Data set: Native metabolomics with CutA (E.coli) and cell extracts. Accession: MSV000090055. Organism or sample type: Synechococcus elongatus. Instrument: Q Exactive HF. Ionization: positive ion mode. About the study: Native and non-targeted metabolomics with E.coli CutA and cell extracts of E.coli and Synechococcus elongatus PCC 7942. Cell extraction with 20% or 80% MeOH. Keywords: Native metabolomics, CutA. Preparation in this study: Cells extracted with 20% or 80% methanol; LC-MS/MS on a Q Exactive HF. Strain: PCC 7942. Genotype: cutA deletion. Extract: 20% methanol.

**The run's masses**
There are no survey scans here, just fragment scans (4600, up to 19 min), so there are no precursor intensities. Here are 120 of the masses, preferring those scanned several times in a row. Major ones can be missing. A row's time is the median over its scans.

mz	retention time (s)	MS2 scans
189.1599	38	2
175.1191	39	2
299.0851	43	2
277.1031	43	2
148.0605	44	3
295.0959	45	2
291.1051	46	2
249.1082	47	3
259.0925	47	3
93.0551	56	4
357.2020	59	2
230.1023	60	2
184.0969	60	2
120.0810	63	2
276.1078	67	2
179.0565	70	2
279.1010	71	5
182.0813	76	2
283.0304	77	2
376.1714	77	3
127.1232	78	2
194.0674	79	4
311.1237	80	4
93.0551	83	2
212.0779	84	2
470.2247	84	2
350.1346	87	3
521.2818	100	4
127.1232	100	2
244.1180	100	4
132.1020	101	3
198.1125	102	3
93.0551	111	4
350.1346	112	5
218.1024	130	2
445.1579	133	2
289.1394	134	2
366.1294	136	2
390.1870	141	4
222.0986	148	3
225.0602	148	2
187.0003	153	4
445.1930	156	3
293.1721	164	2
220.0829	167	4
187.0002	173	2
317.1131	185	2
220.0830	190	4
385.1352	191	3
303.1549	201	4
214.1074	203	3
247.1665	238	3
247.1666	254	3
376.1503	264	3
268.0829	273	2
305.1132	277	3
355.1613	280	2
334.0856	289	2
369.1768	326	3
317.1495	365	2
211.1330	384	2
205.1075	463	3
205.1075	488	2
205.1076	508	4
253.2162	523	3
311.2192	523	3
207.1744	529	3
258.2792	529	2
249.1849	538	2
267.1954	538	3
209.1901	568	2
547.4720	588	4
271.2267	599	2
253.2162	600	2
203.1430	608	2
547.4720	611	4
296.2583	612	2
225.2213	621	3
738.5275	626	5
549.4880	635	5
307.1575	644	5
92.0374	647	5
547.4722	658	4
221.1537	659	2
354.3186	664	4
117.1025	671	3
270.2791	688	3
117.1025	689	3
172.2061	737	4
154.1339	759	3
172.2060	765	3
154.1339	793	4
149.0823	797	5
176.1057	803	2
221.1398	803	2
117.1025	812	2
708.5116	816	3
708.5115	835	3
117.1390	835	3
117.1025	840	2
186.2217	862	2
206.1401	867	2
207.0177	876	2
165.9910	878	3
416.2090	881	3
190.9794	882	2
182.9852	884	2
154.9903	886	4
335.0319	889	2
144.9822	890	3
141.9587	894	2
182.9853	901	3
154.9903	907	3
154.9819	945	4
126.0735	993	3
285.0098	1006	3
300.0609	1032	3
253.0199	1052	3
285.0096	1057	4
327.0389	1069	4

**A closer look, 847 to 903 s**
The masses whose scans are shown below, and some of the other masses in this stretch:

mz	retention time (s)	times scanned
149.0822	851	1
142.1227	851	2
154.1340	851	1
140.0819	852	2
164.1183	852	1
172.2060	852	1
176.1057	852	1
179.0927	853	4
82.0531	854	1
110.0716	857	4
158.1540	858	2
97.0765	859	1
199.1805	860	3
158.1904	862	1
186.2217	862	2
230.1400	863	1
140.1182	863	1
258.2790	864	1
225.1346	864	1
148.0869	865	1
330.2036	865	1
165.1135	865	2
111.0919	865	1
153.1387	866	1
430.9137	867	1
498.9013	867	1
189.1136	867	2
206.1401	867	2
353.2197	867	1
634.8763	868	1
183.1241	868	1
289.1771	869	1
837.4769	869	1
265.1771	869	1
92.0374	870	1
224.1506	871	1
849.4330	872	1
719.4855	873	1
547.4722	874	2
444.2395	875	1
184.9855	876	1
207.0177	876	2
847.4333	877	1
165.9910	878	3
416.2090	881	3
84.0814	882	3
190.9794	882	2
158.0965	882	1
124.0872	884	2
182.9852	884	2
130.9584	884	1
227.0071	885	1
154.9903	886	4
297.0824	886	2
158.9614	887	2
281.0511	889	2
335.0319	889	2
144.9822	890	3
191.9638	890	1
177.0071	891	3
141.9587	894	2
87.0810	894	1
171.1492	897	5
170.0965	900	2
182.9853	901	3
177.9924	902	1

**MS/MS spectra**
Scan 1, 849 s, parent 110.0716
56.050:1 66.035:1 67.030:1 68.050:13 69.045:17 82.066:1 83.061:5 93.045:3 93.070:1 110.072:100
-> Ion formula C5H8N3+; adduct and structure open.
Assigned peaks: 110.072 C5H8N3+ (precursor); 93.045 C5H5N2+ (NH3 lost); 83.061 C4H7N2+ (HCN lost); 69.045 C3H5N2+ (C2H3N lost); 68.050 C4H6N+ (CH2N2 lost); 56.050 C3H6N+ (C2H2N2 lost)

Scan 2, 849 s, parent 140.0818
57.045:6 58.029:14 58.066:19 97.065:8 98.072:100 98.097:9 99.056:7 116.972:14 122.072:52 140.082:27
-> C6H10N3O+; most likely C6H9N3O as [M+H]+. No structure assigned.
Assigned peaks: 140.082 C6H10N3O+ (precursor); 122.072 C6H8N3+ (H2O lost); 99.056 C4H7N2O+ (C2H3N lost); 98.072 C4H8N3+ (C2H2O lost); 58.066 C3H8N+ (C3H2N2O lost); 58.029 C2H4NO+ (C4H6N2 lost); 57.045 C2H5N2+ (C4H5NO lost)
Candidates, with the chance of each: N-(3-methyl-1H-imidazol-3-ium-5-yl)acetamide, CC(=O)Nc1c[n+](C)c[nH]1 as [M+H]+: 0.07; 4-Amino-5-hydroxymethyl-2-methylpyrimidine, Cc1ncc(CO)c(=N)[nH]1 as [M+H]+: 0.05; not listed: 0.88

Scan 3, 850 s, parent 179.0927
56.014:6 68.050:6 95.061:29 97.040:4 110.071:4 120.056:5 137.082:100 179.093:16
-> Ion formula C8H11N4O+; adduct and structure open.
Assigned peaks: 179.093 C8H11N4O+ (precursor); 137.082 C6H9N4+ (C2H2O lost); 120.056 C6H6N3+ (C2H5NO lost); 110.071 C5H8N3+ (C3H3NO lost); 97.040 C4H5N2O+ (C4H6N2 lost); 95.061 C5H7N2+ (C3H4N2O lost); 68.050 C4H6N+; 56.014 C2H2NO+

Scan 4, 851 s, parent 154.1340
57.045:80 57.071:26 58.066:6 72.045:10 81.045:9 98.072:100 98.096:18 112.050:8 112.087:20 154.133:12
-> C8H16N3+; most likely C8H15N3 as [M+H]+. No structure assigned.
Assigned peaks: 154.133 C8H16N3+ (precursor); 112.087 C5H10N3+ (C3H6 lost); 98.096 C6H12N+ (C2H4N2 lost); 98.072 C4H8N3+ (C4H8 lost); 81.045 C4H5N2+ (C4H11N lost); 58.066 C3H8N+ (C5H8N2 lost); 57.071 C4H9+ (C4H7N3 lost); 57.045 C2H5N2+ (C6H11N lost)

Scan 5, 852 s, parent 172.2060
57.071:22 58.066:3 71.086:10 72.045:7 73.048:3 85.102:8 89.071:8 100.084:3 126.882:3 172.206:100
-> C11H26N+; most likely C11H25N as [M+H]+. No structure assigned.
Assigned peaks: 172.206 C11H26N+ (precursor); 85.102 C6H13+ (C5H13N lost); 71.086 C5H11+; 58.066 C3H8N+; 57.071 C4H9+
Candidates for C11H25N [M+H]+, with the chance of each: N,N-dimethylnonan-1-amine, CCCCCCCCCN(C)C: 0.05; undecan-1-amine, CCCCCCCCCCCN: 0.05; N-ethylnonan-2-amine, CCCCCCCC(C)NCC: 0.04; not listed: 0.86

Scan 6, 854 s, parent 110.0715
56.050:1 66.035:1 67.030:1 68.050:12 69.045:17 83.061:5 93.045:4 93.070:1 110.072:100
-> Ion formula C5H8N3+; adduct and structure open.
Assigned peaks: 110.072 C5H8N3+ (precursor); 93.045 C5H5N2+ (NH3 lost); 83.061 C4H7N2+ (HCN lost); 69.045 C3H5N2+ (C2H3N lost); 68.050 C4H6N+ (CH2N2 lost); 56.050 C3H6N+ (C2H2N2 lost)

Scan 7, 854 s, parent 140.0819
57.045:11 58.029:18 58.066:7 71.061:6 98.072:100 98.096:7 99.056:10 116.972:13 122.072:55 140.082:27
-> C6H10N3O+; most likely C6H9N3O as [M+H]+. No structure assigned.
Assigned peaks: 140.082 C6H10N3O+ (precursor); 122.072 C6H8N3+ (H2O lost); 99.056 C4H7N2O+ (C2H3N lost); 98.072 C4H8N3+ (C2H2O lost); 71.061 C3H7N2+ (C3H3NO lost); 58.066 C3H8N+ (C3H2N2O lost); 58.029 C2H4NO+ (C4H6N2 lost); 57.045 C2H5N2+ (C4H5NO lost)
Candidates, with the chance of each: N-(3-methyl-1H-imidazol-3-ium-5-yl)acetamide, CC(=O)Nc1c[n+](C)c[nH]1 as [M+H]+: 0.07; 4-Amino-5-hydroxymethyl-2-methylpyrimidine, Cc1ncc(CO)c(=N)[nH]1 as [M+H]+: 0.05; not listed: 0.88

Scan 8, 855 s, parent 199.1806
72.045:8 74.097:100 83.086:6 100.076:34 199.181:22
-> C11H23N2O+; most likely C11H22N2O as [M+H]+. No structure assigned. Class: Organic carbonic acids and derivatives.
Assigned peaks: 199.181 C11H23N2O+ (precursor); 100.076 C5H10NO+ (C6H13N lost); 83.086 C6H11+; 74.097 C4H12N+; 72.045 C3H6NO+
Candidates for C11H22N2O [M+H]+, with the chance of each: 3-cyclohexyl-1,1-diethylurea, CCN(CC)C(=O)NC1CCCCC1: 0.20; not listed: 0.80

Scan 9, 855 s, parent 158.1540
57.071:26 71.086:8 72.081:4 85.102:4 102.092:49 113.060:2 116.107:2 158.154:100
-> C9H20NO+; most likely C9H19NO as [M+H]+. No structure assigned.
Assigned peaks: 158.154 C9H20NO+ (precursor); 102.092 C5H12NO+ (C4H8 lost); 85.102 C6H13+ (C3H7NO lost); 72.081 C4H10N+ (C5H10O lost); 71.086 C5H11+ (C4H9NO lost); 57.071 C4H9+

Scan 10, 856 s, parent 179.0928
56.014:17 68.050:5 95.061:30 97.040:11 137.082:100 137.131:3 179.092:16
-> Ion formula C8H11N4O+; adduct and structure open.
Assigned peaks: 179.092 C8H11N4O+ (precursor); 137.082 C6H9N4+ (C2H2O lost); 97.040 C4H5N2O+ (C4H6N2 lost); 95.061 C5H7N2+ (C3H4N2O lost); 68.050 C4H6N+; 56.014 C2H2NO+

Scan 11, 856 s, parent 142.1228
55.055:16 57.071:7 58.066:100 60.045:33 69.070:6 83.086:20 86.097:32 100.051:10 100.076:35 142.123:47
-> Ion formula C8H16NO+; adduct and structure open.
Assigned peaks: 142.123 C8H16NO+ (precursor); 100.076 C5H10NO+ (C3H6 lost); 86.097 C5H12N+ (C3H4O lost); 83.086 C6H11+ (C2H5NO lost); 69.070 C5H9+ (C3H7NO lost); 60.045 C2H6NO+ (C6H10 lost); 58.066 C3H8N+ (C5H8O lost); 57.071 C4H9+ (C4H7NO lost); 55.055 C4H7+ (C4H9NO lost)
Candidates for C8H15NO [M+H]+, with the chance of each: N-(2-methylpent-4-en-2-yl)acetamide, C=CCC(C)(C)NC(C)=O: 0.14; not listed: 0.86

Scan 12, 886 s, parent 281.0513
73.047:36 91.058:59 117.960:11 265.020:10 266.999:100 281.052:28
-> Likely siloxane background ion.

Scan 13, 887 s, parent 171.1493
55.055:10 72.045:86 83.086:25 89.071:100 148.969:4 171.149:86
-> C9H19N2O+; most likely C9H18N2O as [M+H]+. No structure assigned.
Assigned peaks: 171.149 C9H19N2O+ (precursor); 89.071 C3H9N2O+ (C6H10 lost); 83.086 C6H11+ (C3H8N2O lost); 72.045 C3H6NO+ (C6H13N lost); 55.055 C4H7+
Candidates for C9H18N2O [M+H]+, with the chance of each: 3-Cyclohexyl-1,1-dimethylurea, CN(C)C(=O)NC1CCCCC1: 0.28; not listed: 0.72

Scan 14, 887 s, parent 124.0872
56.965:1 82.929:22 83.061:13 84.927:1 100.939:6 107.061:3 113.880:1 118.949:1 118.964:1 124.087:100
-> Ion formula probably C6H10N3+.

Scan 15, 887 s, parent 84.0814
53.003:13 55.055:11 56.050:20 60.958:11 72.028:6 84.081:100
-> Ion formula probably C5H10N+.
Assigned peaks: 84.081 C5H10N+ (precursor); 56.050 C3H6N+ (C2H4 lost); 55.055 C4H7+ (CH3N lost)
Candidates for C5H9N [M+H]+, with the chance of each: Pentanenitrile, CCCCC#N: 0.07; 2-methyl-1-azabicyclo[1.1.1]pentane, CC1C2CN1C2: 0.05; not listed: 0.88

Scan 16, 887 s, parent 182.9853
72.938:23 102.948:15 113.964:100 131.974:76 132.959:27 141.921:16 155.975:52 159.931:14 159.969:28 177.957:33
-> Likely inorganic or metal-containing ion.

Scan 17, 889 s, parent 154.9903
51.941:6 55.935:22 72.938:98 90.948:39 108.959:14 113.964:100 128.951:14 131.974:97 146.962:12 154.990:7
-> Likely inorganic or metal-containing ion.

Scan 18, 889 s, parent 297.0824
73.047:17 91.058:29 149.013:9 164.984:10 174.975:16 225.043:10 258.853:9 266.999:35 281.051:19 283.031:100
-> Likely iron adduct ion: FeC10H25O4S+.

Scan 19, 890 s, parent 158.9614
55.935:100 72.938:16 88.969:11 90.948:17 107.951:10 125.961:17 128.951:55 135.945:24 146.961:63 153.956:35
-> Likely salt cluster ion.

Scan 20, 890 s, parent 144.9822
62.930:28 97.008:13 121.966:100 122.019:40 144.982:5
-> Likely inorganic or metal-containing ion.

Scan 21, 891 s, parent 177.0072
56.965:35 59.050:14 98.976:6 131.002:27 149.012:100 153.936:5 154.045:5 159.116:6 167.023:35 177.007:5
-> Likely calcium adduct ion: CaC4H9O5+.

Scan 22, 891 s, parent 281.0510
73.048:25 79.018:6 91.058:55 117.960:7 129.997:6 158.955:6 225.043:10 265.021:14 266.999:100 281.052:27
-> Likely siloxane background ion.

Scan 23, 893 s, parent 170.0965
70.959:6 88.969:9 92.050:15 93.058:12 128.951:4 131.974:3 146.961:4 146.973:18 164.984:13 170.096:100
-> Ion formula C12H12N+; adduct and structure open. This scan alone may not settle the call.

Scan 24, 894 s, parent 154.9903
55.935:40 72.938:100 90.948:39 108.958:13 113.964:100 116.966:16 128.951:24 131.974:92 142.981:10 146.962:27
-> Likely inorganic or metal-containing ion.

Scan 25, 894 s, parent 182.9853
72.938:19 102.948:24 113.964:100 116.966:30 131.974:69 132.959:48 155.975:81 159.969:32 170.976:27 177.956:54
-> Likely inorganic or metal-containing ion.

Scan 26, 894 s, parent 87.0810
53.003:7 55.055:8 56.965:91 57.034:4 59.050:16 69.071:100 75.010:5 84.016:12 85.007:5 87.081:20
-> C5H11O+; most likely C5H10O as [M+H]+. No structure assigned.
Assigned peaks: 87.081 C5H11O+ (precursor); 69.071 C5H9+ (H2O lost); 59.050 C3H7O+ (C2H4 lost); 55.055 C4H7+ (CH4O lost)
Candidates for C5H10O [M+H]+, with the chance of each: Pentanal, CCCCC=O: 0.20; Cyclopentanol, OC1CCCC1: 0.06; 1-Penten-3-ol, C=CC(O)CC: 0.05; Tetrahydropyran, C1CCOCC1: 0.05; not listed: 0.64

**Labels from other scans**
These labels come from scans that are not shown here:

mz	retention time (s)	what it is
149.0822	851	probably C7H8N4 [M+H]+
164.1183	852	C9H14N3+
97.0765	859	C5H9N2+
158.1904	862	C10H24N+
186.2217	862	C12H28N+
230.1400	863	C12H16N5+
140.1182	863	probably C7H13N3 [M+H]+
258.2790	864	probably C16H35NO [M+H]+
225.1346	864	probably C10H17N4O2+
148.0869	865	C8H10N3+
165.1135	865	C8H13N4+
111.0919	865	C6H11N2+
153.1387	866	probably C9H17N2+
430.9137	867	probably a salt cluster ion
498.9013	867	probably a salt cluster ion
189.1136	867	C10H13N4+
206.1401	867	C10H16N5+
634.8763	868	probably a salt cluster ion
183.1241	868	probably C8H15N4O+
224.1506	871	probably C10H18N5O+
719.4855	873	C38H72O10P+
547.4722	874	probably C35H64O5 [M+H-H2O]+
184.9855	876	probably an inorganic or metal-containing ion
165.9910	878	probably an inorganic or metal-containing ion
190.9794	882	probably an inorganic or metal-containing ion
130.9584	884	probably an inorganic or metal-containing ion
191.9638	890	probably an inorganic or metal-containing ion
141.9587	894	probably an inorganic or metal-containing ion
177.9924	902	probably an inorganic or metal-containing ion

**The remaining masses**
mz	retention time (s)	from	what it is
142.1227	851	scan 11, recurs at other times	C8H16NO+ (perhaps background, or a peak's tail)
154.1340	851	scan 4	probably C8H15N3 [M+H]+
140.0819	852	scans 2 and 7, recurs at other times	probably C6H9N3O [M+H]+ (perhaps background, or a peak's tail)
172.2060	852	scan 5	probably C11H25N [M+H]+
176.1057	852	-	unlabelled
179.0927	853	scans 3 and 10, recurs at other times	C8H11N4O+ (perhaps background, or a peak's tail)
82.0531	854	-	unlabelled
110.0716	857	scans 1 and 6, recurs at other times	C5H8N3+ (perhaps background, or a peak's tail)
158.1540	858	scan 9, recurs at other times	probably C9H19NO [M+H]+ (perhaps background, or a peak's tail)
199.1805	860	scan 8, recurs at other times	probably C11H22N2O [M+H]+ (perhaps background, or a peak's tail)
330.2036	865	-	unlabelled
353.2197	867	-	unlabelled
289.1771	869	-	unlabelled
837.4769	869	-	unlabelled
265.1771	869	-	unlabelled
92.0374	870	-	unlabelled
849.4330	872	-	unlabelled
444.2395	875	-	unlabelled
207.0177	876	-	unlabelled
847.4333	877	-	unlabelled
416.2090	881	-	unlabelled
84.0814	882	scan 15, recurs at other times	tentatively C5H10N+ (perhaps background, or a peak's tail)
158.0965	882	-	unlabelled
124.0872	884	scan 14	tentatively C6H10N3+
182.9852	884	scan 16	probably an inorganic or metal-containing ion
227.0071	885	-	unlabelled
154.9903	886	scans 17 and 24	probably an inorganic or metal-containing ion
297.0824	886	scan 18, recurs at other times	probably an iron adduct ion (perhaps background, or a peak's tail)
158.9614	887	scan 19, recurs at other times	probably a salt cluster ion (perhaps background, or a peak's tail)
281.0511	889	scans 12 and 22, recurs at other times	probably a siloxane background ion (perhaps background, or a peak's tail)
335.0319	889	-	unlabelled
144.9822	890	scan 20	probably an inorganic or metal-containing ion
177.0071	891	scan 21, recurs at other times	probably a calcium adduct ion (perhaps background, or a peak's tail)
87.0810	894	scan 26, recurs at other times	probably C5H10O [M+H]+ (perhaps background, or a peak's tail)
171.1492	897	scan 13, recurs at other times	probably C9H18N2O [M+H]+ (perhaps background, or a peak's tail)
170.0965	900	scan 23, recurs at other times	probably C12H12N+ (perhaps background, or a peak's tail)
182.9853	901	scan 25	probably an inorganic or metal-containing ion